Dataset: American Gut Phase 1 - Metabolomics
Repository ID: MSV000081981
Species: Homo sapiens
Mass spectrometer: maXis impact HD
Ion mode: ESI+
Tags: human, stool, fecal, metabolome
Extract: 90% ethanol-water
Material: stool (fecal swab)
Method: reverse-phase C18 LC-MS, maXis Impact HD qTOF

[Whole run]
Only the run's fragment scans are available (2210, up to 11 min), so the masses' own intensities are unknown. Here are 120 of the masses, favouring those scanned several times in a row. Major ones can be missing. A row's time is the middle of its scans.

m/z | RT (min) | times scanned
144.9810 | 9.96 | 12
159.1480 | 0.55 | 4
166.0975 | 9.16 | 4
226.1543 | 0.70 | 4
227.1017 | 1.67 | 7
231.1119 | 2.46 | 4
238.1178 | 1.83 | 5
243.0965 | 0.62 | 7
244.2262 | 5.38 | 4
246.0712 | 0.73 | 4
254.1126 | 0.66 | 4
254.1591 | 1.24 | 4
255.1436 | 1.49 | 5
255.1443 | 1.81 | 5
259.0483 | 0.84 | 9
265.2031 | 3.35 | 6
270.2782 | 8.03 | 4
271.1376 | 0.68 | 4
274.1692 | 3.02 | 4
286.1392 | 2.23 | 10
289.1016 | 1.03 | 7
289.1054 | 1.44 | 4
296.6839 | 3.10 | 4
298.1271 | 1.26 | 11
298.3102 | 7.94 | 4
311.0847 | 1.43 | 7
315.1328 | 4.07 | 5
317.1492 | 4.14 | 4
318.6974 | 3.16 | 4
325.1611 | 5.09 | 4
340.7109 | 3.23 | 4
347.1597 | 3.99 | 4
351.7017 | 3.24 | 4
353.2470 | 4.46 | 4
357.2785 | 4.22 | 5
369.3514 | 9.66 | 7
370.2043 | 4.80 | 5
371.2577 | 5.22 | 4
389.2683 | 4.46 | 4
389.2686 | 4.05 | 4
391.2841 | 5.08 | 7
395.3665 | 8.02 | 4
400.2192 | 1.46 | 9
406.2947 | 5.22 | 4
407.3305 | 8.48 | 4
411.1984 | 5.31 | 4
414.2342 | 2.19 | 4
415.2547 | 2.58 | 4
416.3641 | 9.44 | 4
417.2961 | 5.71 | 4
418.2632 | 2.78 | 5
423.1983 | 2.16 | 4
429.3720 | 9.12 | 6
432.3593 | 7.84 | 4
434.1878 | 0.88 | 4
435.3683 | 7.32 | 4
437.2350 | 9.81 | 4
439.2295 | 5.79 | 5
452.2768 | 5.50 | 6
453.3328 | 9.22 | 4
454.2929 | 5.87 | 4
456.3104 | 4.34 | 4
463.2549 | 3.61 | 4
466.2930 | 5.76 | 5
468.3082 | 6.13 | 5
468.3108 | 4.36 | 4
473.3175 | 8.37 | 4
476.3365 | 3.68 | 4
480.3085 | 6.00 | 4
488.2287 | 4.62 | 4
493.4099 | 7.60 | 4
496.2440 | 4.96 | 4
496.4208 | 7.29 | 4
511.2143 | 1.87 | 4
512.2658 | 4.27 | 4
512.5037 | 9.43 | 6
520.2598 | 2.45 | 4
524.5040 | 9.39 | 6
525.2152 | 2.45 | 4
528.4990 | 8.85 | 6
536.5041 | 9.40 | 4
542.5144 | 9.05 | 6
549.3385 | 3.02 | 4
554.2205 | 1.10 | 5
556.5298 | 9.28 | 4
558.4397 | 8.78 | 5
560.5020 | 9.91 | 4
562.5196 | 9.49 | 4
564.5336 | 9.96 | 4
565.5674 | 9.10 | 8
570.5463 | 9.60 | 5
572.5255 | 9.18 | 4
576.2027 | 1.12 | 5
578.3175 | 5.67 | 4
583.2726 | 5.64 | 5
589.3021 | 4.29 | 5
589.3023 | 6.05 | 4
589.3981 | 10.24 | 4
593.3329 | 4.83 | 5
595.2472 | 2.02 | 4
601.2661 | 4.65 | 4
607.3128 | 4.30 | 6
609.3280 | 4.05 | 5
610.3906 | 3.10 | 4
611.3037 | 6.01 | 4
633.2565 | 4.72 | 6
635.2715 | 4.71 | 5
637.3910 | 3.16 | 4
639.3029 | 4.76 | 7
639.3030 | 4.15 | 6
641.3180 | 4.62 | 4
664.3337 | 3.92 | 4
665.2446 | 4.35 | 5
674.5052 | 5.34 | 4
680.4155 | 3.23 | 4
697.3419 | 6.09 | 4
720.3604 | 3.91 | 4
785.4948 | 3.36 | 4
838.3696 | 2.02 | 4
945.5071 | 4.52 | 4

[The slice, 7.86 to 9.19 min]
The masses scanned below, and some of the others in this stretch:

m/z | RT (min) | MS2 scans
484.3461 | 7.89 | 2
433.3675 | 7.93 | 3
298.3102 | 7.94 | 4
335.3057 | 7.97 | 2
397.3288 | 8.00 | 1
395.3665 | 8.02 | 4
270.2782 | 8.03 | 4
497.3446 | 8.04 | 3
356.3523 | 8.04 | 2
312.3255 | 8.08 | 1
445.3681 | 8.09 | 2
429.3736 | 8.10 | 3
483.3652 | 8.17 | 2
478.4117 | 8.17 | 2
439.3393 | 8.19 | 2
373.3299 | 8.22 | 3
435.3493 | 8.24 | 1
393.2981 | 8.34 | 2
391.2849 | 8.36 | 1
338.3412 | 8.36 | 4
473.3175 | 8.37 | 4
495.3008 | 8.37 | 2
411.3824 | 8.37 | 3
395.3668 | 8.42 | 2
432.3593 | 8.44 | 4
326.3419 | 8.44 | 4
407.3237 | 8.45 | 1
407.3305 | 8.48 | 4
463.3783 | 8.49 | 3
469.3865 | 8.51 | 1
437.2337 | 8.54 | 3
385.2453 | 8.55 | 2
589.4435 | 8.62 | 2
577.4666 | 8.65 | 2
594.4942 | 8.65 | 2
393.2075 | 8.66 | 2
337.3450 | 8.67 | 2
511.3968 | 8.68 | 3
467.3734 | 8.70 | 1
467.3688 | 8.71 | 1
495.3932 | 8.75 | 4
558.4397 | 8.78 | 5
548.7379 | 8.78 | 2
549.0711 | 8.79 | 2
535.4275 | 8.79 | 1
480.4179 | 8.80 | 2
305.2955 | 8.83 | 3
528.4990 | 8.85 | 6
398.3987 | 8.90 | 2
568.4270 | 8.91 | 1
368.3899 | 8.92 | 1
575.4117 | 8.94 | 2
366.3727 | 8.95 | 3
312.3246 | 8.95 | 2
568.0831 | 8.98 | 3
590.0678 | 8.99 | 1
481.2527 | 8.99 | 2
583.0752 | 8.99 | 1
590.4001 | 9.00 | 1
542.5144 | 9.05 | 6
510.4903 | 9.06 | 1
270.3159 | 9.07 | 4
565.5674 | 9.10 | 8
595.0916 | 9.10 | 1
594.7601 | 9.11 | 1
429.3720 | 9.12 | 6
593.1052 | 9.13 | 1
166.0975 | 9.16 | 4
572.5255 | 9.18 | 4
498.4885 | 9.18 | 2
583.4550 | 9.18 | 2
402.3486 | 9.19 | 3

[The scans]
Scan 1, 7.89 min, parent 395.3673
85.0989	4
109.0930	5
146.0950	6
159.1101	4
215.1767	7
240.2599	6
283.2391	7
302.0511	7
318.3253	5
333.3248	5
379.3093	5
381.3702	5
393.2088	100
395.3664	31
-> Best ion formula, uncertain: C29H47+. This scan alone may not settle the call. Some main peaks are unassigned, so the spectrum may be mixed.

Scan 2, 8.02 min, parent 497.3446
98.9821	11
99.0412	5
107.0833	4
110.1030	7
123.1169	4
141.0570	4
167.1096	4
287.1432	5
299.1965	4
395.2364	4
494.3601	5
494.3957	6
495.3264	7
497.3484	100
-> Best ion formula, uncertain: C28H49O7+. This scan alone may not settle the call.

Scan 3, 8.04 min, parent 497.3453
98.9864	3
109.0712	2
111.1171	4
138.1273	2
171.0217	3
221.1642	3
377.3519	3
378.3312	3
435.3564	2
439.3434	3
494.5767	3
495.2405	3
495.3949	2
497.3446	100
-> Best ion formula, uncertain: C28H49O7+. This scan alone may not settle the call.

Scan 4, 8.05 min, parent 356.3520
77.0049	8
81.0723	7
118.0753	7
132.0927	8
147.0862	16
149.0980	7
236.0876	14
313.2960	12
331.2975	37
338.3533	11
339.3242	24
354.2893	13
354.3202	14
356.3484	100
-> Best ion formula, uncertain: C22H46NO2+.

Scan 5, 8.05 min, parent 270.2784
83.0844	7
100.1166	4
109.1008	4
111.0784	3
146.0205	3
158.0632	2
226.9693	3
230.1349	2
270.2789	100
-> Best ion formula, uncertain: C17H36NO+.

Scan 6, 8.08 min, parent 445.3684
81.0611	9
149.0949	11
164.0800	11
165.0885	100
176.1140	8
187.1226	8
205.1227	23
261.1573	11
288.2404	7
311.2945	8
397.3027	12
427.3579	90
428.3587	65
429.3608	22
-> Best ion formula, uncertain: C29H49O3+. Confidence 0.82.
Peaks:
149.0949 = C10H13O+
165.0885 = C10H13O2+
311.2945 = C20H39O2+
428.3587 = C29H48O2+•

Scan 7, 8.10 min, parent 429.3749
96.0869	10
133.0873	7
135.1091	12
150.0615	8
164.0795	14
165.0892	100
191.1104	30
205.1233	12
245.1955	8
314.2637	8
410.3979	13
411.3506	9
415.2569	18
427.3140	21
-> Ion formula C29H49O2+; adduct and structure open. This scan alone may not settle the call.

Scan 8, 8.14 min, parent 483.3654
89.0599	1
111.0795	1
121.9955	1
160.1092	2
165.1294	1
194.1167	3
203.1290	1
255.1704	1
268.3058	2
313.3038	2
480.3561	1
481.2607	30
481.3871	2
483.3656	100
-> Best ion formula, uncertain: C26H52NaO6+. This ion alone may not settle the call.

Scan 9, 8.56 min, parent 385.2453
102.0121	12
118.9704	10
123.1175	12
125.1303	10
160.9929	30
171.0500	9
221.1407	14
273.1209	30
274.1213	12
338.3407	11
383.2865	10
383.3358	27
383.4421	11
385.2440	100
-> Best ion formula, uncertain: C19H37N4S2+.

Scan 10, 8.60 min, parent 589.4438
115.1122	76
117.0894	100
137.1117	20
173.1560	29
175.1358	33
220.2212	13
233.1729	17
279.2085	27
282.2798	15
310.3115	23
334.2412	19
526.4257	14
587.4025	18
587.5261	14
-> Best ion formula, uncertain: C36H61O6+. This scan alone may not settle the call.

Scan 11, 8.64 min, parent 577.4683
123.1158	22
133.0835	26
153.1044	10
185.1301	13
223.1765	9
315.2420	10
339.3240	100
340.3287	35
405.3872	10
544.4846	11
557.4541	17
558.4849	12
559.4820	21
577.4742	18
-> Best ion formula, uncertain: C32H65O8+. This scan alone may not settle the call. Confidence 0.78.
Peaks:
123.1158 = C9H15+
185.1301 = C14H17+
339.3240 = C22H43O2+
Candidates for C32H64O8 [M+H]+, with the chance of each:
CCCCCCCCCCCCCCCCCC(=O)OCCCCOCCOCCOCCOCCOCCO 15%
CCCCCCCCC=CCCCCCCCCOCCOCCOCCOCCOCCOCCOCCO 3%
none of these 82%

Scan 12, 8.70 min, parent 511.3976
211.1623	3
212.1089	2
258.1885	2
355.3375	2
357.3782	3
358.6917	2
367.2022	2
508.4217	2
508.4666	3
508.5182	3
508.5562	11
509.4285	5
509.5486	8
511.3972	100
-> Best ion formula, uncertain: C28H56NaO6+. This scan alone may not settle the call.

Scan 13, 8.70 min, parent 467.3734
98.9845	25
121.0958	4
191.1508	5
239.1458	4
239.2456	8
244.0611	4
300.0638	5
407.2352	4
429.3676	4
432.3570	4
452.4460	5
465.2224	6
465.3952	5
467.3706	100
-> Best ion formula, uncertain: C26H52NaO5+. This ion alone may not settle the call.

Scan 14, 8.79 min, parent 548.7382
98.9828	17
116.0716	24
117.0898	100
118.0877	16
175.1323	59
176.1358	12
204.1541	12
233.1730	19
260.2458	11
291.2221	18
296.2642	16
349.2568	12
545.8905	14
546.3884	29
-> Formula: undetermined. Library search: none.

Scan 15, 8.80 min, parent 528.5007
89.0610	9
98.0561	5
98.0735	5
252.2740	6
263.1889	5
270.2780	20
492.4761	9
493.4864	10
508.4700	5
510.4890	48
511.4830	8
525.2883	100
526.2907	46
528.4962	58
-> Ion formula C32H66NO4+; adduct and structure open. This scan alone may not settle the call.

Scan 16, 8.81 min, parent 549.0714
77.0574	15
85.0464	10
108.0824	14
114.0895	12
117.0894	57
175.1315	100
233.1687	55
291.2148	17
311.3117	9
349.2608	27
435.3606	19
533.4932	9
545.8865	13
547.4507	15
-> Formula: undetermined. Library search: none.

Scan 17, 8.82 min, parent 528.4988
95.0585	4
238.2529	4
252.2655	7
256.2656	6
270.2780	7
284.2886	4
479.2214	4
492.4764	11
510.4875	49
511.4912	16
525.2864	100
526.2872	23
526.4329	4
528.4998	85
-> Best ion formula, uncertain: C32H66NO4+.

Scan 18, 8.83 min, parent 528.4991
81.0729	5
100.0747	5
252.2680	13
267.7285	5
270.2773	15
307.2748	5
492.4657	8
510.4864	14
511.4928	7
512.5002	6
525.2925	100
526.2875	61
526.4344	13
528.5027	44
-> Ion formula C32H66NO4+; adduct and structure open. This scan alone may not settle the call. Some main peaks are unassigned, so the spectrum may be mixed.

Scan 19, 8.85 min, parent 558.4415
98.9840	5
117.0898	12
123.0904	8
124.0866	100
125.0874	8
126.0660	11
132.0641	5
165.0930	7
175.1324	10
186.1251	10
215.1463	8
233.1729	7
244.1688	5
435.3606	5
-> Low-mass fragments fit 132.0641 C5H10NO3+, 123.0904 C7H11N2+. Formula: undetermined. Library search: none.

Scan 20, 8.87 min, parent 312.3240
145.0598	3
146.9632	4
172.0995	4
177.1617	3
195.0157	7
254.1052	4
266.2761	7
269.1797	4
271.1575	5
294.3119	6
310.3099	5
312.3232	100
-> Ion formula C20H42NO+; adduct and structure open. This scan alone may not settle the call.

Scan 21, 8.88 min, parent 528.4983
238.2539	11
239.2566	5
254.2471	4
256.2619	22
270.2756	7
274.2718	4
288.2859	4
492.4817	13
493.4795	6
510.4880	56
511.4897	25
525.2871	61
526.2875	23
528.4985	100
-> Ion formula C32H66NO4+; adduct and structure open. Confidence 0.98.
Peaks:
254.2471 = C16H32NO+
256.2619 = C16H34NO+
270.2756 = C17H36NO+
274.2718 = C16H36NO2+
288.2859 = C17H38NO2+
510.4880 = C32H64NO3+ loss of H2O
528.4985 = C32H66NO4+ (precursor)

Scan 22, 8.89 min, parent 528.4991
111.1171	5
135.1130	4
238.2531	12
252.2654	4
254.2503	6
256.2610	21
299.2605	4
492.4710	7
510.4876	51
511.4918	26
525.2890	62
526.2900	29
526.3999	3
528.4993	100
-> Ion formula C32H66NO4+; adduct and structure open. Confidence 0.98.
Peaks:
111.1171 = C8H15+
238.2531 = C16H32N+
252.2654 = C17H34N+
256.2610 = C16H34NO+
492.4710 = C32H62NO2+ loss of 2 H2O
510.4876 = C32H64NO3+ loss of H2O
528.4993 = C32H66NO4+ (precursor)

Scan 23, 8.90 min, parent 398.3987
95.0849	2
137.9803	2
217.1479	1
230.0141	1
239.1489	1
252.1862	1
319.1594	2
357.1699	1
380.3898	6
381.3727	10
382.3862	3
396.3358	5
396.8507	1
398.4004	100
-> Low-mass fragments fit 95.0849 C7H11+. Formula: undetermined. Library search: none.

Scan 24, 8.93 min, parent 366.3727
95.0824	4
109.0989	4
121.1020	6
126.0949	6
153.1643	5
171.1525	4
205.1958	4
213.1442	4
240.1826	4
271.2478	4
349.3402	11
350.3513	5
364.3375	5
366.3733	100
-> Best ion formula, uncertain: C24H48NO+. This scan alone may not settle the call.

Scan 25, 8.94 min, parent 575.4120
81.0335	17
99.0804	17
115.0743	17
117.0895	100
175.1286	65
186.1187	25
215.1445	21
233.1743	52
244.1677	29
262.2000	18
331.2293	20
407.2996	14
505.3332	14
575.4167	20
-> Low-mass fragments fit 99.0804 C6H11O+. Formula: undetermined. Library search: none.

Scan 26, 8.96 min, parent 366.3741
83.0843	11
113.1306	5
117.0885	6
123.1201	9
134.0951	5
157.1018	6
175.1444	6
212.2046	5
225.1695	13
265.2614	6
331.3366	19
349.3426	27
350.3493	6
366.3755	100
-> Mass differences fit H2O + NH3 to 331.3366. Low-mass fragments fit 134.0951 C9H12N+, 113.1306 C8H17+, 83.0843 C6H11+. Formula: undetermined. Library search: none.

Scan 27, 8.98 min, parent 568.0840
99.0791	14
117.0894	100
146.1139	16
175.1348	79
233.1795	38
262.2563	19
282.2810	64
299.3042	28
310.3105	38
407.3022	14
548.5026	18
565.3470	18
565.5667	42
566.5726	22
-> Formula: undetermined. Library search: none.

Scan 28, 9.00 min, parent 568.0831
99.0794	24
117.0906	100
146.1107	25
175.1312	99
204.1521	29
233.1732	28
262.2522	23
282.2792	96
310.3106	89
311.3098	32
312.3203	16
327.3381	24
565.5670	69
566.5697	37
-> Formula: undetermined. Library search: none.

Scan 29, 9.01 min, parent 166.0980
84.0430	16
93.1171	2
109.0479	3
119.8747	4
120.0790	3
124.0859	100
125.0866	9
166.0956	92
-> Likely formula C8H11N3O ([M+H]+, ion C8H12N3O+). Confidence 0.81.
Peaks:
84.0430 = C4H6NO+ loss of C4H6N2
124.0859 = C6H10N3+ loss of C2H2O
166.0956 = C8H12N3O+ (precursor)
Candidates for C8H11N3O [M+H]+, with the chance of each:
N-(2,4-diaminophenyl)acetamide, CC(=O)Nc1ccc(N)cc1N 6%
CC(=O)Nc1ccc(C)c(N)n1 (in silico) 5%
CC(=O)Nc1nc(N)ccc1C (in silico) 4%
CC(=O)Nc1cc(C)cc(N)n1 (in silico) 4%
none of these 81%

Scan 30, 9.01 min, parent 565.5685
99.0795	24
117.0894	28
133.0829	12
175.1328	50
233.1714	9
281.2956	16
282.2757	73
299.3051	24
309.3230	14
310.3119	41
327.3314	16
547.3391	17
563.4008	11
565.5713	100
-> Formula: undetermined. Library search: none.

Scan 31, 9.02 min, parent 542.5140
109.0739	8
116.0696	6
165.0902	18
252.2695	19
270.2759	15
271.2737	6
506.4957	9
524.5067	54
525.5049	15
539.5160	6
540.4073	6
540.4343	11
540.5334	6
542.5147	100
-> Ion formula C33H68NO4+; adduct and structure open.

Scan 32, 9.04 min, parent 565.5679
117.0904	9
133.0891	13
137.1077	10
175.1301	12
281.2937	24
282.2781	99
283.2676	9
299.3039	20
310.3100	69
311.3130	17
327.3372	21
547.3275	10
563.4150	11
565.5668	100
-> [M+H]+ of C36H72N2O2; a weak lead is N-[2-(hexadecanoylamino)ethyl]octadecanamide, CCCCCCCCCCCCCCCCCC(=O)NCCNC(=O)CCCCCCCCCCCCCCC or something close to it. Confidence 0.68.
Peaks:
117.0904 = C6H13O2+
137.1077 = C8H13N2+
281.2937 = C18H37N2+
282.2781 = C18H36NO+
299.3039 = C18H39N2O+
310.3100 = C20H40NO+
327.3372 = C20H43N2O+
565.5668 = C36H73N2O2+ (precursor)

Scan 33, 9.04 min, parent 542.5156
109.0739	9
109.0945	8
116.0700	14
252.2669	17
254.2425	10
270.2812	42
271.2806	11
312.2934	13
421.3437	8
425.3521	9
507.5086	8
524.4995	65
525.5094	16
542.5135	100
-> Probably Cer 33:0;O3, C33H67NO4, as [M+H]+.

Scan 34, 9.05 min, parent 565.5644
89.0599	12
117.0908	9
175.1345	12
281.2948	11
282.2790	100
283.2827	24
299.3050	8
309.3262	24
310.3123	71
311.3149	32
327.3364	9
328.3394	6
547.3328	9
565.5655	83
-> [M+H]+ of C36H72N2O2; probably N-[2-(hexadecanoylamino)ethyl]octadecanamide, CCCCCCCCCCCCCCCCCC(=O)NCCNC(=O)CCCCCCCCCCCCCCC or a near isomer. Confidence 0.75.
Peaks:
117.0908 = C6H13O2+
175.1345 = C12H17N+•
281.2948 = C18H37N2+
282.2790 = C18H36NO+
299.3050 = C18H39N2O+
309.3262 = C20H41N2+
327.3364 = C20H43N2O+
565.5655 = C36H73N2O2+ (precursor)

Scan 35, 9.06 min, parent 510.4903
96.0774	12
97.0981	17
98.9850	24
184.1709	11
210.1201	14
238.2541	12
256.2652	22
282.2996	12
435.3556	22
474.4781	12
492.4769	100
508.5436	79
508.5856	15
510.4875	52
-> Best ion formula, uncertain: C32H64NO3+. This scan alone may not settle the call.

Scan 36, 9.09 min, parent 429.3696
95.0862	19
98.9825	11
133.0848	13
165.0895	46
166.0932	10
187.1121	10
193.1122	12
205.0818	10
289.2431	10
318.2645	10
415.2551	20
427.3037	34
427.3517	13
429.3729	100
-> Ion formula C29H49O2+; adduct and structure open. This scan alone may not settle the call.

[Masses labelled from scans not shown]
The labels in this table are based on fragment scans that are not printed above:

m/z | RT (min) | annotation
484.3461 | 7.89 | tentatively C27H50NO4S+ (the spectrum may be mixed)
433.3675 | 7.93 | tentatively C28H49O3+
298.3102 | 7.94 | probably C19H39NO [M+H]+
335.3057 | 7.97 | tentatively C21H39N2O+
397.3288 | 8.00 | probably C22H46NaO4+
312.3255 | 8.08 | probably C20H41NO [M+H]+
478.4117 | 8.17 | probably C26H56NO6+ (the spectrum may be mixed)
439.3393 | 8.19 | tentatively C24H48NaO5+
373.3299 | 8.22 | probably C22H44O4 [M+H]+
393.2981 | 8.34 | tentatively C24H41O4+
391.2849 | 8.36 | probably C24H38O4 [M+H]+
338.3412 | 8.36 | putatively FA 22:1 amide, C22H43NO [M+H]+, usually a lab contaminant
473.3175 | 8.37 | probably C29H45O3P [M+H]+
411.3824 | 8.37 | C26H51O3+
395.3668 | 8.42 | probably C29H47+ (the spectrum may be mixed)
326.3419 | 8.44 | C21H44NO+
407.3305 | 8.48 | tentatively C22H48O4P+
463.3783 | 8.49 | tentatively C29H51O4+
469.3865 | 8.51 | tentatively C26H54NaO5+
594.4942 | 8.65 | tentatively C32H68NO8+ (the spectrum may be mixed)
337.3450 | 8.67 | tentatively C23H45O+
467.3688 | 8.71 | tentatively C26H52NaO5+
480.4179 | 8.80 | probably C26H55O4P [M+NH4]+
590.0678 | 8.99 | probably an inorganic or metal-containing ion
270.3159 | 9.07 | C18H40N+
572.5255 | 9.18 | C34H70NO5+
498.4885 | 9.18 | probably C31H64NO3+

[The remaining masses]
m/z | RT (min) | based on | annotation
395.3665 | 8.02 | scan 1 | tentatively C29H47+ (the spectrum may be mixed)
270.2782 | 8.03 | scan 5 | tentatively C17H36NO+
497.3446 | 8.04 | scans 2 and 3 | tentatively C28H49O7+
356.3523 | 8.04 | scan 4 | tentatively C22H46NO2+
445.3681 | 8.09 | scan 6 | tentatively C29H49O3+
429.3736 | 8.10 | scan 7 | probably C29H49O2+
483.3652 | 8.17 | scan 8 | tentatively C26H52NaO6+
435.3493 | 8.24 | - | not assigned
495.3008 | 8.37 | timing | probably [M+Na]+ of the molecule that gives 473.3175 (C29H45O3P)
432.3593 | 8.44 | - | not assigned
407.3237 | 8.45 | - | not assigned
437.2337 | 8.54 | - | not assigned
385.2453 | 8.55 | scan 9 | tentatively C19H37N4S2+
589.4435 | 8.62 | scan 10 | tentatively C36H61O6+
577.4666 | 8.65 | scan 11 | tentatively C32H65O8+
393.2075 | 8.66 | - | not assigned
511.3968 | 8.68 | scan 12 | tentatively C28H56NaO6+
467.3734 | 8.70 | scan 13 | tentatively C26H52NaO5+
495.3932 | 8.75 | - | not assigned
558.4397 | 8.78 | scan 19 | not assigned
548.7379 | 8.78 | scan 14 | not assigned
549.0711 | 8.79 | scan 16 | not assigned
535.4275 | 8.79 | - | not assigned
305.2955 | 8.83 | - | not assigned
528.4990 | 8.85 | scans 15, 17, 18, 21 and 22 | probably C32H66NO4+
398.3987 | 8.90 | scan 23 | not assigned
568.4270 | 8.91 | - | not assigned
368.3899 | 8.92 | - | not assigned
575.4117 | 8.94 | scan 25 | not assigned
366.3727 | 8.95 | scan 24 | tentatively C24H48NO+
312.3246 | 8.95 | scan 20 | probably C20H42NO+
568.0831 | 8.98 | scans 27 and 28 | not assigned
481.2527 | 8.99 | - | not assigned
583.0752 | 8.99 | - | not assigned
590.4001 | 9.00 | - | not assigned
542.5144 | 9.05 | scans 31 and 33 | likely Cer 33:0;O3, C33H67NO4 [M+H]+
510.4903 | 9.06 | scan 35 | tentatively C32H64NO3+
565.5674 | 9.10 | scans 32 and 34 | likely N-[2-(hexadecanoylamino)ethyl]octadecanamide or an isomer, C36H72N2O2 [M+H]+, usually a lab contaminant
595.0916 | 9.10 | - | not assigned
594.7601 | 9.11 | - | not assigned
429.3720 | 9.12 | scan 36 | probably C29H49O2+
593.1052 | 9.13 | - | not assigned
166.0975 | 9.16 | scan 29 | probably C8H11N3O [M+H]+
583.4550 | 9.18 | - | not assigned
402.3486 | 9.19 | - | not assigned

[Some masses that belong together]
- At 8.37 min, 2 masses probably come from one molecule, C29H45O3P: 473.3175 [M+H]+ and 495.3008 [M+Na]+.